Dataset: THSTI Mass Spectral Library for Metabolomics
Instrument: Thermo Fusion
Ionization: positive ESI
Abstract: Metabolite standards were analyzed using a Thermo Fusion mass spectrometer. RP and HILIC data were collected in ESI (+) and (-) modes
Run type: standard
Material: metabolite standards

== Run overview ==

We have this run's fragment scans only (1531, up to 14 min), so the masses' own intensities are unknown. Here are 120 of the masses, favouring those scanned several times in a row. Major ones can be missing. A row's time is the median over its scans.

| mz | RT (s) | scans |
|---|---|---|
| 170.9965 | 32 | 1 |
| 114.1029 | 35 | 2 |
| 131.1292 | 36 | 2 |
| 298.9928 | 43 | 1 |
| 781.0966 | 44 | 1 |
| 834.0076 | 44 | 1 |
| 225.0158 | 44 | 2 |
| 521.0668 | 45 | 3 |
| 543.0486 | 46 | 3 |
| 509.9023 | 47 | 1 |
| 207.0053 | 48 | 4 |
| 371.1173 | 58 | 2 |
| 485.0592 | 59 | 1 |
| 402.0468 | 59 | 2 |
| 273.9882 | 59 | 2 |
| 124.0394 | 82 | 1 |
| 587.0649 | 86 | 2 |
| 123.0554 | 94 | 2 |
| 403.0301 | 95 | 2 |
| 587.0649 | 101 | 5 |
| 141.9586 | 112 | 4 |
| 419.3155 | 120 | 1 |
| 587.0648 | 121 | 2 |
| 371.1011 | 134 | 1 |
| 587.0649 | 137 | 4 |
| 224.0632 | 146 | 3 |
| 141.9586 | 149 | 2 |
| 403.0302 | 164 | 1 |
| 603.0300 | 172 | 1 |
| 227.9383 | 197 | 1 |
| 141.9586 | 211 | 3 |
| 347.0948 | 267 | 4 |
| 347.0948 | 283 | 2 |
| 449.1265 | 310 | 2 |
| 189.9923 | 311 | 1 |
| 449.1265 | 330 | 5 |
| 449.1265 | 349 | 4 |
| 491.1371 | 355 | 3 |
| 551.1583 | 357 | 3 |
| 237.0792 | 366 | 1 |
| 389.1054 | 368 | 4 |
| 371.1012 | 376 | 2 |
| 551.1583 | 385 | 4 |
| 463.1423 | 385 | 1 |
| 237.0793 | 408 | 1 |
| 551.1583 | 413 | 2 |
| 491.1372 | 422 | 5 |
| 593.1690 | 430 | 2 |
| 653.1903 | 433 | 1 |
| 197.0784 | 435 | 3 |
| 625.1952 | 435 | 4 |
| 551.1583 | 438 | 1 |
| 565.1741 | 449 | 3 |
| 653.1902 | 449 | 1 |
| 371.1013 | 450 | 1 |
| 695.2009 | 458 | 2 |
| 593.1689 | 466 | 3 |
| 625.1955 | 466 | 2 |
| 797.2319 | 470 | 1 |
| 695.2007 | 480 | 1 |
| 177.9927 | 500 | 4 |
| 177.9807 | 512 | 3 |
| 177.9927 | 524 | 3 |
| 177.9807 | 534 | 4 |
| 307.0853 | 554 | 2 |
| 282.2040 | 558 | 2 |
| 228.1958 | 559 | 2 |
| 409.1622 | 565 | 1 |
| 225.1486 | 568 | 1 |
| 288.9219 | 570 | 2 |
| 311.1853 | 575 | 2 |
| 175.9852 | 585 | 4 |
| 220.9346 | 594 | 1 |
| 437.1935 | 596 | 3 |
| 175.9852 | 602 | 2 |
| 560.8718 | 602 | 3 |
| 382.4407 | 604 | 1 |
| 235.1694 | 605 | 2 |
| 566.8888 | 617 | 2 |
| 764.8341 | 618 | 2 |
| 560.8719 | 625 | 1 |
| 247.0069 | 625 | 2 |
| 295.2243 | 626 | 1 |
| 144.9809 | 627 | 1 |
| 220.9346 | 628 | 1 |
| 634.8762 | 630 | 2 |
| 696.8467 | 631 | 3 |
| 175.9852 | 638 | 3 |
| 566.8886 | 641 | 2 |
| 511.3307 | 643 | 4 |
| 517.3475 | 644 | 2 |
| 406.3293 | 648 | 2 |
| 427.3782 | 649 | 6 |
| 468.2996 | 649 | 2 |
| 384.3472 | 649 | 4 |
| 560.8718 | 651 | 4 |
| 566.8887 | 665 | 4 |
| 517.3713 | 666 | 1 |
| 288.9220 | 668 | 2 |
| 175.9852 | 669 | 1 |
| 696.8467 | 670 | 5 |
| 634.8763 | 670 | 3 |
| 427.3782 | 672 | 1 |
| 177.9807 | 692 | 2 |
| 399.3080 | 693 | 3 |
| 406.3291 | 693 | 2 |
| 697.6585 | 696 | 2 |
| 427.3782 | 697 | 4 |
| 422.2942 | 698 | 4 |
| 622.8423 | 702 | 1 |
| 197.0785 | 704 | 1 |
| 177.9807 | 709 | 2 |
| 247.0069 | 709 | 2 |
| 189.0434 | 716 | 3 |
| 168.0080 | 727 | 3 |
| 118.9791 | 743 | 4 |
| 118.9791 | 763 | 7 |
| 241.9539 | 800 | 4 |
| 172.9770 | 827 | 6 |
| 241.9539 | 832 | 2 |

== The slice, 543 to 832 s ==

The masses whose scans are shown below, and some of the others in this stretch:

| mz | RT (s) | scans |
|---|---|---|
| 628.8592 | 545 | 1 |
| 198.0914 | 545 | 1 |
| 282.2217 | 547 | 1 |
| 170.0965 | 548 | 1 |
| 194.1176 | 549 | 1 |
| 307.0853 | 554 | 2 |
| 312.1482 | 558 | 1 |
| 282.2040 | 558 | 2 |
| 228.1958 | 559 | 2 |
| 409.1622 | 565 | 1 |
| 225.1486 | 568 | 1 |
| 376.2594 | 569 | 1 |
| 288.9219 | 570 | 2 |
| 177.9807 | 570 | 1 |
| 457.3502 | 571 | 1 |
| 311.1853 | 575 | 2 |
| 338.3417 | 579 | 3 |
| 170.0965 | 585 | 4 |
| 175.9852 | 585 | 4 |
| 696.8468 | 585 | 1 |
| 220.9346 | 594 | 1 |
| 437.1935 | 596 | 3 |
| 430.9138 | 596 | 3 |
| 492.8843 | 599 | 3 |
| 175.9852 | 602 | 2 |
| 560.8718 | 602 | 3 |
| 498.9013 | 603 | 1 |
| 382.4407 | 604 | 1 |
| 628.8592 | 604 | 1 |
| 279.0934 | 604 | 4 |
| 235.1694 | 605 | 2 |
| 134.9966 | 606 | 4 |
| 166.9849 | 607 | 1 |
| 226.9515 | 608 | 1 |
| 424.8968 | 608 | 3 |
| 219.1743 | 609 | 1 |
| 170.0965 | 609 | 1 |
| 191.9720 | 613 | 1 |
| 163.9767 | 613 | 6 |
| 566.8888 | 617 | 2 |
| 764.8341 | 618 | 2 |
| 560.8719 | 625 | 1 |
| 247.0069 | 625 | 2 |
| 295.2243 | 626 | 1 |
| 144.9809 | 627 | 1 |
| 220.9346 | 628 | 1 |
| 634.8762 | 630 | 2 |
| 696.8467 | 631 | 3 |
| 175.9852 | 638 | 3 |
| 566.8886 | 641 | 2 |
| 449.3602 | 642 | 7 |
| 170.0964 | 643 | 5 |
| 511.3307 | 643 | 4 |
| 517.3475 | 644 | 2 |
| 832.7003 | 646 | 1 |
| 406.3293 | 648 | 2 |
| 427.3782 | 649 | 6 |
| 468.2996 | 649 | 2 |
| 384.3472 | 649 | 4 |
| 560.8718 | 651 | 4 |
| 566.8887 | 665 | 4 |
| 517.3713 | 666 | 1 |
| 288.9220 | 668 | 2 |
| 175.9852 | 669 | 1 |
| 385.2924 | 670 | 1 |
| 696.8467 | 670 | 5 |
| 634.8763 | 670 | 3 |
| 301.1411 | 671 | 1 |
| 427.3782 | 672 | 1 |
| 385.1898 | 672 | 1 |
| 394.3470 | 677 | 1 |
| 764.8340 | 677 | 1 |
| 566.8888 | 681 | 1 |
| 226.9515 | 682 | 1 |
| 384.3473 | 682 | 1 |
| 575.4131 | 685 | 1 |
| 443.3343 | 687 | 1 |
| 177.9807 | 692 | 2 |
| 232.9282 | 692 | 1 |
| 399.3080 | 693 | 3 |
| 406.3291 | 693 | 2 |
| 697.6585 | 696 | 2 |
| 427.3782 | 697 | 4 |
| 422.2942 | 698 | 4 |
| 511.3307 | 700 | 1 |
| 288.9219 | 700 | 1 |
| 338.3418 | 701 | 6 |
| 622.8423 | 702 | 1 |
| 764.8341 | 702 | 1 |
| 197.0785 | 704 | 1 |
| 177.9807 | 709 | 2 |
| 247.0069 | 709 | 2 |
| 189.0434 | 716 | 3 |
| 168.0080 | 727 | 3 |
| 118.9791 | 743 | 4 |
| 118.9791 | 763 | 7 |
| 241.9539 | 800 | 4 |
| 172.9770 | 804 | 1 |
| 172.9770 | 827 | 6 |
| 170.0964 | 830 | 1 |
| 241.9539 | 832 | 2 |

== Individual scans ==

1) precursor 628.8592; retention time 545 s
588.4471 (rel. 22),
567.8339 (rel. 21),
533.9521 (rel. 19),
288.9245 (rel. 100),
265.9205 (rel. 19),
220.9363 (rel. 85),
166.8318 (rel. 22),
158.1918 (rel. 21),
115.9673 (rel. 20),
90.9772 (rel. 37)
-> Likely inorganic or metal-containing ion.

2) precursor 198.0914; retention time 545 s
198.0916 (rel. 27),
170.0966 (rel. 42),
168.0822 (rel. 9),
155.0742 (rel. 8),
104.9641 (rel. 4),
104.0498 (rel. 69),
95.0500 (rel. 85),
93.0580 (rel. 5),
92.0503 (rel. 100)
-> Ion C13H12NO+, likely [M+H]+ of C13H11NO; structure open. A better scan would help confirm this.
Peak formulas, by exact mass: 92.0503 = C6H6N+ | 95.0500 = C6H7O+ | 104.0498 = C7H6N+ loss of C6H6O | 170.0966 = C12H12N+ loss of CO | 198.0916 = precursor
Structure candidates for C13H11NO [M+H]+, most likely first: 0.14 12H-pyrrolo[2,1-c][1,4]benzoxazocine, C1=Cn2cccc2COc2ccccc21 | 0.06 2-phenyl-3H-1,2-benzoxazole, c1ccc(N2Cc3ccccc3O2)cc1 | 0.06 (3-Aminophenyl)(phenyl)methanone, Nc1cccc(C(=O)c2ccccc2)c1 | 0.04 4-(benzylideneamino)phenol, Oc1ccc(N=Cc2ccccc2)cc1 | 0.04 (4-aminophenyl)-phenylmethanone, Nc1ccc(C(=O)c2ccccc2)cc1 | 0.66 something else

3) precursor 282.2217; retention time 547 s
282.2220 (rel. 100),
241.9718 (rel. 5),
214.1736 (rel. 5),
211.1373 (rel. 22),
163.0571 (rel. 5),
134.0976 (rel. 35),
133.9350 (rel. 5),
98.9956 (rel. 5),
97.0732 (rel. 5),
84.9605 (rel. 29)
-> The ion is C20H28N+. A better scan would help confirm this.

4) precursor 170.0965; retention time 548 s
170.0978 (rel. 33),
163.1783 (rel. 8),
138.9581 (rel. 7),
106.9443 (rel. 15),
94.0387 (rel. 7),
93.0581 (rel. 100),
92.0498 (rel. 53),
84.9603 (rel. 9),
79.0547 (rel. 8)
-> The ion is C12H12N+.
Peak formulas, by exact mass: 79.0547 = C6H7+ loss of C6H5N | 92.0498 = C6H6N+ loss of C6H6 | 93.0581 = C6H7N+• | 170.0978 = precursor

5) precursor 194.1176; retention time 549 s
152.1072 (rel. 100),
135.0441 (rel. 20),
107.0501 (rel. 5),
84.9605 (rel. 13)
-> The ion is C11H16NO2+.
Peak formulas, by exact mass: 107.0501 = C7H7O+ loss of C4H9NO | 135.0441 = C8H7O2+ loss of C3H9N | 152.1072 = C9H14NO+ loss of C2H2O

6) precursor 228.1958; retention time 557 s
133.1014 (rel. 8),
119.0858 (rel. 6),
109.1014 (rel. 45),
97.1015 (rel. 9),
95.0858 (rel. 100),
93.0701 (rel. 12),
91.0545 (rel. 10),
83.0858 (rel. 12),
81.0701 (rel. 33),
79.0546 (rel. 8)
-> The ion is C13H26NO2+.
Peak formulas, by exact mass: 79.0546 = C6H7+ | 81.0701 = C6H9+ | 83.0858 = C6H11+ | 91.0545 = C7H7+ | 93.0701 = C7H9+ | 95.0858 = C7H11+ | 97.1015 = C7H13+ | 109.1014 = C8H13+ | 119.0858 = C9H11+ | 133.1014 = C10H13+

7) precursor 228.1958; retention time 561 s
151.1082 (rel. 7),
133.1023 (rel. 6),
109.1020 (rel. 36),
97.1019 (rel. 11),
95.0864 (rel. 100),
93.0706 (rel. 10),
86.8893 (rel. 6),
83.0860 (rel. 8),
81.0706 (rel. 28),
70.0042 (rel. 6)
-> The ion is C13H26NO2+.
Peak formulas, by exact mass: 81.0706 = C6H9+ | 83.0860 = C6H11+ | 93.0706 = C7H9+ | 95.0864 = C7H11+ | 97.1019 = C7H13+ | 109.1020 = C8H13+

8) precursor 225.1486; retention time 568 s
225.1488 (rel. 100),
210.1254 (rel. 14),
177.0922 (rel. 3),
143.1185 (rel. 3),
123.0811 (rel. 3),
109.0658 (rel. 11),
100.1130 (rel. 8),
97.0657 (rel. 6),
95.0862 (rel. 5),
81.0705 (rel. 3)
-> Ion C13H21O3+, likely [M+H]+ of C13H20O3; structure open. Class: Pyrans.
Peak formulas, by exact mass: 81.0705 = C6H9+ | 95.0862 = C7H11+ | 97.0657 = C6H9O+ | 109.0658 = C7H9O+ | 123.0811 = C8H11O+ | 210.1254 = C12H18O3+• | 225.1488 = precursor

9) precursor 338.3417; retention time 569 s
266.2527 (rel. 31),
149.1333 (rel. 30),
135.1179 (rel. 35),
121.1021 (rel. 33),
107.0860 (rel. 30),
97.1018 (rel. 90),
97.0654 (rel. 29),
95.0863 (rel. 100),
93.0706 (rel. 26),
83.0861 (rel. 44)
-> The ion is C22H44NO+.
Peak formulas, by exact mass: 83.0861 = C6H11+ | 93.0706 = C7H9+ | 95.0863 = C7H11+ | 97.0654 = C6H9O+ | 97.1018 = C7H13+ | 107.0860 = C8H11+ | 121.1021 = C9H13+ | 149.1333 = C11H17+

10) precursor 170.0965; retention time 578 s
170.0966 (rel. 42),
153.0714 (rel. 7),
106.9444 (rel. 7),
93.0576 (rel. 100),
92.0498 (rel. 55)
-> The ion is C12H12N+. Class: Benzene and substituted derivatives.
Peak formulas, by exact mass: 92.0498 = C6H6N+ loss of C6H6 | 93.0576 = C6H7N+• | 170.0966 = precursor

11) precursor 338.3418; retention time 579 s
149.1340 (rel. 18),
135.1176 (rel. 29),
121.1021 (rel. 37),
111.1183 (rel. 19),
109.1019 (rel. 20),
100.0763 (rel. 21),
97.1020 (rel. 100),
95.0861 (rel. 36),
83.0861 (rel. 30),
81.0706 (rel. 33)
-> Ion C22H44NO+, likely [M+H]+ of C22H43NO; structure open.
Peak formulas, by exact mass: 81.0706 = C6H9+ | 83.0861 = C6H11+ | 95.0861 = C7H11+ | 97.1020 = C7H13+ | 100.0763 = C5H10NO+ | 109.1019 = C8H13+ | 121.1021 = C9H13+ | 135.1176 = C10H15+

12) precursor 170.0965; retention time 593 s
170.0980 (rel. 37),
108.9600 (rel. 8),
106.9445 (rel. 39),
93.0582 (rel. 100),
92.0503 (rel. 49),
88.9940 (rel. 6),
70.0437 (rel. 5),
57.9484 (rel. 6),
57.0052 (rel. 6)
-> The ion is C12H12N+. Class: Benzene and substituted derivatives.
Peak formulas, by exact mass: 92.0503 = C6H6N+ loss of C6H6 | 93.0582 = C6H7N+• | 170.0980 = precursor

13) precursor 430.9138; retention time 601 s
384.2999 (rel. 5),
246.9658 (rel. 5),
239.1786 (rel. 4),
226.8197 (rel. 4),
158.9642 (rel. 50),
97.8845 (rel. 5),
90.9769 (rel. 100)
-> Likely salt cluster ion.

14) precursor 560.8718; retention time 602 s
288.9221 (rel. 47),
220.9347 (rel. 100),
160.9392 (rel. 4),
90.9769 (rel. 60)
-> Likely inorganic or metal-containing ion.

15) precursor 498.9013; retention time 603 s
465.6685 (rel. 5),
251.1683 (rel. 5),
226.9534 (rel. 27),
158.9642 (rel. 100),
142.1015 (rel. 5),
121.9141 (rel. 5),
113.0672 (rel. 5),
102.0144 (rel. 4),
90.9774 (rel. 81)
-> Likely salt cluster ion.

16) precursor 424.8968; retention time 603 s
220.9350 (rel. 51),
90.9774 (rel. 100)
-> Likely inorganic or metal-containing ion. A better scan would help confirm this.

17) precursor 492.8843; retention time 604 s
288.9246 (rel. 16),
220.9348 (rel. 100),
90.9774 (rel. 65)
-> Likely inorganic or metal-containing ion.

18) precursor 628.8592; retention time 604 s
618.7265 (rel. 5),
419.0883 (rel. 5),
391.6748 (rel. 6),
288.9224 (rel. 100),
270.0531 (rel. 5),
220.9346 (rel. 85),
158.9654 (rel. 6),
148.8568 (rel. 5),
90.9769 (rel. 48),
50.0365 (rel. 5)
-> Likely inorganic or metal-containing ion.

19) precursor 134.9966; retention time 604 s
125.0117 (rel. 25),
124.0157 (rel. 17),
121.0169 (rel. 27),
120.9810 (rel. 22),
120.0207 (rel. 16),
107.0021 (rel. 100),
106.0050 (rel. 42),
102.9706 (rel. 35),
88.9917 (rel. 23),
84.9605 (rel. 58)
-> Reads as calcium adduct ion (CaC2H7O4+).

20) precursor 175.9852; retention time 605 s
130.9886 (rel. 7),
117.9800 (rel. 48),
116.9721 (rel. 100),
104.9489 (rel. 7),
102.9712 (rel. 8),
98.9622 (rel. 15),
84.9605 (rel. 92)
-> Likely inorganic or metal-containing ion.

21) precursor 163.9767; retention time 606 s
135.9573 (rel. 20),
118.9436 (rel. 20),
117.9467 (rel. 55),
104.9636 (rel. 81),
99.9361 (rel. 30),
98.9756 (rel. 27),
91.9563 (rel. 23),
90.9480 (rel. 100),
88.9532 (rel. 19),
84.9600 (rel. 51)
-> Likely inorganic or metal-containing ion.

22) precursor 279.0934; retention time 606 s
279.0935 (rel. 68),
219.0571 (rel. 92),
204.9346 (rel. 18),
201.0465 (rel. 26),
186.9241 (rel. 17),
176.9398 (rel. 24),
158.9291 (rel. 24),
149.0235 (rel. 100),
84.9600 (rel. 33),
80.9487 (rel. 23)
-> The ion is C18H16OP+. Much of the strong signal is not assigned to this ion.

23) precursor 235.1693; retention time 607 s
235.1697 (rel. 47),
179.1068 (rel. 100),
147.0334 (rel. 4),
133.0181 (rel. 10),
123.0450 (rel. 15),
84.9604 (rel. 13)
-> Ion C15H23O2+, likely [M+H]+ of C15H22O2; structure open. A better scan would help confirm this.
Peak formulas, by exact mass: 123.0450 = C7H7O2+ | 179.1068 = C11H15O2+ loss of C4H8 | 235.1697 = precursor

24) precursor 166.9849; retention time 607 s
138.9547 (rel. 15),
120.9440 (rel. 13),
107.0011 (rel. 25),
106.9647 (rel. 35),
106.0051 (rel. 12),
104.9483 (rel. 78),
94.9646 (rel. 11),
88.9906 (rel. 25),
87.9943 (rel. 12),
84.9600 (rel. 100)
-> Likely inorganic or metal-containing ion.

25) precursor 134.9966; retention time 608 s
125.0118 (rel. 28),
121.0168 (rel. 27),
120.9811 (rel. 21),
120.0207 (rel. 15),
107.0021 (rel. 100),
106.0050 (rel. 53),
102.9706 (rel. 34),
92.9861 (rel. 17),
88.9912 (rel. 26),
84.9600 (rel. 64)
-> Reads as calcium adduct ion (CaC2H7O4+).

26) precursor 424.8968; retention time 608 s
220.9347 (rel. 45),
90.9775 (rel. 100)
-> Likely inorganic or metal-containing ion.

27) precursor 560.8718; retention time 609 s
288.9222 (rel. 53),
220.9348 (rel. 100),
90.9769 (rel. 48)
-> Likely inorganic or metal-containing ion.

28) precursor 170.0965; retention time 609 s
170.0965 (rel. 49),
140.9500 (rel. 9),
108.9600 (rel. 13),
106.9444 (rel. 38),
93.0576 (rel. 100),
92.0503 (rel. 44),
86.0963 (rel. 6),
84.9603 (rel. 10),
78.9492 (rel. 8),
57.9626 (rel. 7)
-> The ion is C12H12N+. Class: Benzene and substituted derivatives.
Peak formulas, by exact mass: 92.0503 = C6H6N+ loss of C6H6 | 93.0576 = C6H7N+• | 170.0965 = precursor

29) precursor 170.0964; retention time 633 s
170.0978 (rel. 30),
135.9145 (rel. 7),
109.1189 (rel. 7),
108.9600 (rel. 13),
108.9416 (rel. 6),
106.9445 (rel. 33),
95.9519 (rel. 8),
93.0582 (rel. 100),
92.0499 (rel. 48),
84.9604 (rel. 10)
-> The ion is C12H12N+. Class: Benzene and substituted derivatives.
Peak formulas, by exact mass: 92.0499 = C6H6N+ loss of C6H6 | 93.0582 = C6H7N+• | 170.0978 = precursor

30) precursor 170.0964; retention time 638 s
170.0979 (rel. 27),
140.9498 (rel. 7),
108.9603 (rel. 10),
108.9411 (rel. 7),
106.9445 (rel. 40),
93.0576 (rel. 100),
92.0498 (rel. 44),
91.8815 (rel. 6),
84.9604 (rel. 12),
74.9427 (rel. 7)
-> The ion is C12H12N+.
Peak formulas, by exact mass: 92.0498 = C6H6N+ loss of C6H6 | 93.0576 = C6H7N+• | 170.0979 = precursor

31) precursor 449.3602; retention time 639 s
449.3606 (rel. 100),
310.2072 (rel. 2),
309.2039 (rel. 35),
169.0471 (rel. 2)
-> Ion C26H50NaO4+, likely [M+Na]+ of C26H50O4; structure open. Class: Fatty Acyls.
Peak formulas, by exact mass: 169.0471 = C6H10NaO4+ | 309.2039 = C16H30NaO4+ | 449.3606 = precursor
Structure candidates for C26H50O4 [M+Na]+, most likely first: 0.24 bis(8-methylnonyl) hexanedioate, CC(C)CCCCCCCOC(=O)CCCCC(=O)OCCCCCCCC(C)C | 0.13 bis(2-propylheptyl) hexanedioate, CCCCCC(CCC)COC(=O)CCCCC(=O)OCC(CCC)CCCCC | 0.05 bis(2-ethyloctyl) hexanedioate, CCCCCCC(CC)COC(=O)CCCCC(=O)OCC(CC)CCCCCC | 0.04 bis(5-methyl-2-propan-2-ylhexyl) hexanedioate, CC(C)CCC(COC(=O)CCCCC(=O)OCC(CCC(C)C)C(C)C)C(C)C | 0.54 something else

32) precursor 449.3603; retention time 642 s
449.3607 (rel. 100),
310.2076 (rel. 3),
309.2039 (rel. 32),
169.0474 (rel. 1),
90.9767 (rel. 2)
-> Ion C26H50NaO4+, likely [M+Na]+ of C26H50O4; structure open. Class: Fatty Acyls.
Peak formulas, by exact mass: 169.0474 = C6H10NaO4+ | 309.2039 = C16H30NaO4+ | 449.3607 = precursor
Structure candidates for C26H50O4 [M+Na]+, most likely first: 0.24 bis(8-methylnonyl) hexanedioate, CC(C)CCCCCCCOC(=O)CCCCC(=O)OCCCCCCCC(C)C | 0.13 bis(2-propylheptyl) hexanedioate, CCCCCC(CCC)COC(=O)CCCCC(=O)OCC(CCC)CCCCC | 0.05 bis(2-ethyloctyl) hexanedioate, CCCCCCC(CC)COC(=O)CCCCC(=O)OCC(CC)CCCCCC | 0.04 bis(5-methyl-2-propan-2-ylhexyl) hexanedioate, CC(C)CCC(COC(=O)CCCCC(=O)OCC(CCC(C)C)C(C)C)C(C)C | 0.54 something else

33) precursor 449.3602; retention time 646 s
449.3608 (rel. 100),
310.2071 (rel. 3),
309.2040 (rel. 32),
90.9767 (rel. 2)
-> Ion C26H50NaO4+, likely [M+Na]+ of C26H50O4; structure open. Class: Fatty Acyls.
Peak formulas, by exact mass: 309.2040 = C16H30NaO4+ | 449.3608 = precursor
Structure candidates for C26H50O4 [M+Na]+, most likely first: 0.24 bis(8-methylnonyl) hexanedioate, CC(C)CCCCCCCOC(=O)CCCCC(=O)OCCCCCCCC(C)C | 0.13 bis(2-propylheptyl) hexanedioate, CCCCCC(CCC)COC(=O)CCCCC(=O)OCC(CCC)CCCCC | 0.05 bis(2-ethyloctyl) hexanedioate, CCCCCCC(CC)COC(=O)CCCCC(=O)OCC(CC)CCCCCC | 0.04 bis(5-methyl-2-propan-2-ylhexyl) hexanedioate, CC(C)CCC(COC(=O)CCCCC(=O)OCC(CCC(C)C)C(C)C)C(C)C | 0.54 something else

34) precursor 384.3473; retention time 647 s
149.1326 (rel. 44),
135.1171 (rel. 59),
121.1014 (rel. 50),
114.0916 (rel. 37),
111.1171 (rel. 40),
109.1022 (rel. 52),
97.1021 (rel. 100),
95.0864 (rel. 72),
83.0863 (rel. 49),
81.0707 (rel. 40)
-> Ion C23H46NO3+, likely [M+H]+ of C23H45NO3; structure open. Class: Fatty Acyls.
Peak formulas, by exact mass: 81.0707 = C6H9+ | 83.0863 = C6H11+ | 95.0864 = C7H11+ | 97.1021 = C7H13+ | 109.1022 = C8H13+ | 111.1171 = C8H15+ | 114.0916 = C6H12NO+ | 121.1014 = C9H13+ | 135.1171 = C10H15+ | 149.1326 = C11H17+
Structure candidates for C23H45NO3 [M+H]+, most likely first: 0.13 23-amino-23-oxotricosanoic acid, NC(=O)CCCCCCCCCCCCCCCCCCCCCC(=O)O | 0.87 something else

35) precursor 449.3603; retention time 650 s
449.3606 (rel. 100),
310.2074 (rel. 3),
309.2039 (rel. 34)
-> Ion C26H50NaO4+, likely [M+Na]+ of C26H50O4; structure open. Class: Fatty Acyls.
Peak formulas, by exact mass: 309.2039 = C16H30NaO4+ | 449.3606 = precursor
Structure candidates for C26H50O4 [M+Na]+, most likely first: 0.24 bis(8-methylnonyl) hexanedioate, CC(C)CCCCCCCOC(=O)CCCCC(=O)OCCCCCCCC(C)C | 0.13 bis(2-propylheptyl) hexanedioate, CCCCCC(CCC)COC(=O)CCCCC(=O)OCC(CCC)CCCCC | 0.05 bis(2-ethyloctyl) hexanedioate, CCCCCCC(CC)COC(=O)CCCCC(=O)OCC(CC)CCCCCC | 0.04 bis(5-methyl-2-propan-2-ylhexyl) hexanedioate, CC(C)CCC(COC(=O)CCCCC(=O)OCC(CCC(C)C)C(C)C)C(C)C | 0.54 something else

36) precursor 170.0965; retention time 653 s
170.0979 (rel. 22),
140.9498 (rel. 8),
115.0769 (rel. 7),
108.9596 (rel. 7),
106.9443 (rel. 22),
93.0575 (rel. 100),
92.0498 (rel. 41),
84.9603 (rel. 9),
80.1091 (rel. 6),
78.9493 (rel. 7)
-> The ion is C12H12N+. Class: Benzene and substituted derivatives.
Peak formulas, by exact mass: 92.0498 = C6H6N+ loss of C6H6 | 93.0575 = C6H7N+• | 170.0979 = precursor

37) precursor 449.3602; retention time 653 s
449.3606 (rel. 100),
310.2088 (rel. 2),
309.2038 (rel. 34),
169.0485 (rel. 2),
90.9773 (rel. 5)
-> Ion C26H50NaO4+, likely [M+Na]+ of C26H50O4; structure open. Class: Fatty Acyls.
Peak formulas, by exact mass: 309.2038 = C16H30NaO4+ | 449.3606 = precursor
Structure candidates for C26H50O4 [M+Na]+, most likely first: 0.24 bis(8-methylnonyl) hexanedioate, CC(C)CCCCCCCOC(=O)CCCCC(=O)OCCCCCCCC(C)C | 0.13 bis(2-propylheptyl) hexanedioate, CCCCCC(CCC)COC(=O)CCCCC(=O)OCC(CCC)CCCCC | 0.05 bis(2-ethyloctyl) hexanedioate, CCCCCCC(CC)COC(=O)CCCCC(=O)OCC(CC)CCCCCC | 0.04 bis(5-methyl-2-propan-2-ylhexyl) hexanedioate, CC(C)CCC(COC(=O)CCCCC(=O)OCC(CCC(C)C)C(C)C)C(C)C | 0.54 something else

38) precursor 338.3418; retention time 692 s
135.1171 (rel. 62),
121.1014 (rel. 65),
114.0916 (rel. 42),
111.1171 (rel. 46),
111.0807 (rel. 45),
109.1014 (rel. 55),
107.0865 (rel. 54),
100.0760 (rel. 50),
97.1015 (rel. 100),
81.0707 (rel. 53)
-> Tentative: FA 22:1 amide (C22H43NO, [M+H]+).
Peak formulas, by exact mass: 81.0707 = C6H9+ | 97.1015 = C7H13+ | 100.0760 = C5H10NO+ | 107.0865 = C8H11+ | 109.1014 = C8H13+ | 111.0807 = C7H11O+ | 111.1171 = C8H15+ | 114.0916 = C6H12NO+ | 121.1014 = C9H13+ | 135.1171 = C10H15+

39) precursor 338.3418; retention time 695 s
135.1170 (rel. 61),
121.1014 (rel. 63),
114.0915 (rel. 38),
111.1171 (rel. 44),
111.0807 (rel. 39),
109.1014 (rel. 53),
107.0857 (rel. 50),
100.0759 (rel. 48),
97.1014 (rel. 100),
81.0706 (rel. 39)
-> Tentative: FA 22:1 amide (C22H43NO, [M+H]+). The chain is known only by its carbons and double bonds. Compound class: fatty acid amide.
Peak formulas, by exact mass: 97.1014 = C7H13+ | 100.0759 = C5H10NO+ | 107.0857 = C8H11+ | 109.1014 = C8H13+ | 111.0807 = C7H11O+ | 114.0915 = C6H12NO+ | 121.1014 = C9H13+ | 135.1170 = C10H15+

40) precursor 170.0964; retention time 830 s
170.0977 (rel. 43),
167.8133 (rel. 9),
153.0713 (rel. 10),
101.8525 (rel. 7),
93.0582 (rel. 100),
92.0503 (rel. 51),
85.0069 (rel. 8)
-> The ion is C12H12N+. Class: Benzene and substituted derivatives. A better scan would help confirm this.
Peak formulas, by exact mass: 92.0503 = C6H6N+ loss of C6H6 | 93.0582 = C6H7N+• | 170.0977 = precursor

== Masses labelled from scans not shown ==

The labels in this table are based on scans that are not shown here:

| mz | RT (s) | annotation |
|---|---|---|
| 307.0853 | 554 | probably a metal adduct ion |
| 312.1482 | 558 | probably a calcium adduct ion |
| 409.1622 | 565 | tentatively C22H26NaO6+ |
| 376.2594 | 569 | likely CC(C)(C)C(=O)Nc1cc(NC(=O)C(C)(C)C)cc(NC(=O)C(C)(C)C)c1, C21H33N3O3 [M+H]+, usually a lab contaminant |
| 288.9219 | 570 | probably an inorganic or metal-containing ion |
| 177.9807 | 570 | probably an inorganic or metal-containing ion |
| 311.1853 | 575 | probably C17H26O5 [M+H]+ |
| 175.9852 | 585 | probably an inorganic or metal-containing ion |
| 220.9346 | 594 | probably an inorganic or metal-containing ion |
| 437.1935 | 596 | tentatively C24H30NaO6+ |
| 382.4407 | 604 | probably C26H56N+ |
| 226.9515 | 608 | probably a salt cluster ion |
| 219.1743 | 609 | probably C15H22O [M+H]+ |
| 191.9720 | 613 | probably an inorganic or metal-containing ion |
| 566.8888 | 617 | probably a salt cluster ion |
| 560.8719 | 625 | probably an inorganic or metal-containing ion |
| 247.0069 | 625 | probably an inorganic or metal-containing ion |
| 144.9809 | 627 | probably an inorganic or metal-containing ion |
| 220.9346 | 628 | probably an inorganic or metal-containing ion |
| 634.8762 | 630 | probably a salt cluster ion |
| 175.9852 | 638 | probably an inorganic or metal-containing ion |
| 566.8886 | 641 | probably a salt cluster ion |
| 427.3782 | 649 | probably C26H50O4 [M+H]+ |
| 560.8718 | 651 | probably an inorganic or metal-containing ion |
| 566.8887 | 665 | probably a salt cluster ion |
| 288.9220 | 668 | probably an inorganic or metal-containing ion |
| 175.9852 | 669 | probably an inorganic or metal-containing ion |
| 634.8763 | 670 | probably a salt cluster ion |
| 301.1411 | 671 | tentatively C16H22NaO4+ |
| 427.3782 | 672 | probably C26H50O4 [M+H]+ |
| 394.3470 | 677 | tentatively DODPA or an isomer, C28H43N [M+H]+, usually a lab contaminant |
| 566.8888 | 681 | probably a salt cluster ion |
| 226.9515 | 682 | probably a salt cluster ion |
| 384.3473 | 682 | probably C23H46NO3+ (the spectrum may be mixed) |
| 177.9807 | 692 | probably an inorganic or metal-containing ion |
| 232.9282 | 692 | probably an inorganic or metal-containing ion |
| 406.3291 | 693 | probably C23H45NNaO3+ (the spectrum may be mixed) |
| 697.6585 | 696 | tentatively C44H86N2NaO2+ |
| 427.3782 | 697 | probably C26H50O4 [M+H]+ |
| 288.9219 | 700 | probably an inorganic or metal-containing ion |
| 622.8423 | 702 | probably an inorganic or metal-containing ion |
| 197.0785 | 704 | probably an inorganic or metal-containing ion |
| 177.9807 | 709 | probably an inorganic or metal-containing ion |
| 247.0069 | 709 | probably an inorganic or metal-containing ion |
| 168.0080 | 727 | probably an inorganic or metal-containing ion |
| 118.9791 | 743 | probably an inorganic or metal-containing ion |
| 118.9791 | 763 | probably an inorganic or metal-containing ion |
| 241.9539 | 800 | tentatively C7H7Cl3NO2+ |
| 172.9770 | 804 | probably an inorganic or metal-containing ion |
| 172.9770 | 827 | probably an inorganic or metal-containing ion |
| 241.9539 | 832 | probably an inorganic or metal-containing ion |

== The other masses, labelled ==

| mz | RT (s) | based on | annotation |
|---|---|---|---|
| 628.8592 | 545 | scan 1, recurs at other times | probably an inorganic or metal-containing ion (perhaps background, or a peak's tail) |
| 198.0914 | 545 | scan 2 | probably C13H11NO [M+H]+ |
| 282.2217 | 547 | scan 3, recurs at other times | probably C20H28N+ (perhaps background, or a peak's tail) |
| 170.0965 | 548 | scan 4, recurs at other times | C12H12N+ (perhaps background, or a peak's tail) |
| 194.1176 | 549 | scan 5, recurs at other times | C11H16NO2+ (perhaps background, or a peak's tail) |
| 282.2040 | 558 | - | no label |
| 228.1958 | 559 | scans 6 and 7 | C13H26NO2+ |
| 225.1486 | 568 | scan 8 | probably C13H20O3 [M+H]+ |
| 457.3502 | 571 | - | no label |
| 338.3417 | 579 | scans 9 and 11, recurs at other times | probably C22H43NO [M+H]+ (perhaps background, or a peak's tail) |
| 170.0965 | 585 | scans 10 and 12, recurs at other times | C12H12N+ (perhaps background, or a peak's tail) |
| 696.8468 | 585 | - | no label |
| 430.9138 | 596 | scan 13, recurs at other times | probably a salt cluster ion (perhaps background, or a peak's tail) |
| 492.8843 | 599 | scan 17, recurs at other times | probably an inorganic or metal-containing ion (perhaps background, or a peak's tail) |
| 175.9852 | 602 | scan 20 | probably an inorganic or metal-containing ion |
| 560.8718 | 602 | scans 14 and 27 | probably an inorganic or metal-containing ion |
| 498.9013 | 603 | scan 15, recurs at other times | probably a salt cluster ion (perhaps background, or a peak's tail) |
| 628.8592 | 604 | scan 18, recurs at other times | probably an inorganic or metal-containing ion (perhaps background, or a peak's tail) |
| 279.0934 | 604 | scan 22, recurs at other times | probably C18H16OP+ (the spectrum may be mixed) (perhaps background, or a peak's tail) |
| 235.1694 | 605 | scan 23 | probably C15H22O2 [M+H]+ |
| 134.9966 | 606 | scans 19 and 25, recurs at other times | probably a calcium adduct ion (perhaps background, or a peak's tail) |
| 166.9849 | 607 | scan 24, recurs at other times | probably an inorganic or metal-containing ion (perhaps background, or a peak's tail) |
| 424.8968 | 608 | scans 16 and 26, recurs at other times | probably an inorganic or metal-containing ion (perhaps background, or a peak's tail) |
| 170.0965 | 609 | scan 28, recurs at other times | C12H12N+ (perhaps background, or a peak's tail) |
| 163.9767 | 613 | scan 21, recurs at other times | probably an inorganic or metal-containing ion (perhaps background, or a peak's tail) |
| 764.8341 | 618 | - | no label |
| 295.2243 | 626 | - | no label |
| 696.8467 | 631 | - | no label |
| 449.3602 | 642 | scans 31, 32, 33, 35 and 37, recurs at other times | probably C26H50O4 [M+Na]+ (perhaps background, or a peak's tail) |
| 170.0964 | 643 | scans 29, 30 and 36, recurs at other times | C12H12N+ (perhaps background, or a peak's tail) |
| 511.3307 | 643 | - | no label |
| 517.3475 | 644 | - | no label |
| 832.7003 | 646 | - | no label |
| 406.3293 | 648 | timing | probably [M+Na]+ of the molecule that gives 384.3472 (C23H45NO3) |
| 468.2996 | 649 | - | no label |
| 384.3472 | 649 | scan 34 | probably C23H45NO3 [M+H]+ |
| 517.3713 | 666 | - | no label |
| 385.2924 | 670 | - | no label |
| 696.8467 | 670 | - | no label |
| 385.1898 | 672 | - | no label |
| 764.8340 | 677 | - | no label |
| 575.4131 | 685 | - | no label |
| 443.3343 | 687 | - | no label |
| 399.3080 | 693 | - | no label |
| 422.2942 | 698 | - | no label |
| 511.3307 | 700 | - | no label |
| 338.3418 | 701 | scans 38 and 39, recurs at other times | tentatively FA 22:1 amide or an isomer, C22H43NO [M+H]+, usually a lab contaminant (perhaps background, or a peak's tail) |
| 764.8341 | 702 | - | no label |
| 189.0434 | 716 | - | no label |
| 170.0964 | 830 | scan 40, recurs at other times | probably C12H12N+ (perhaps background, or a peak's tail) |

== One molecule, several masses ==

- At 649 s, 2 masses probably come from one molecule, C23H45NO3: 384.3472 [M+H]+ and 406.3293 [M+Na]+.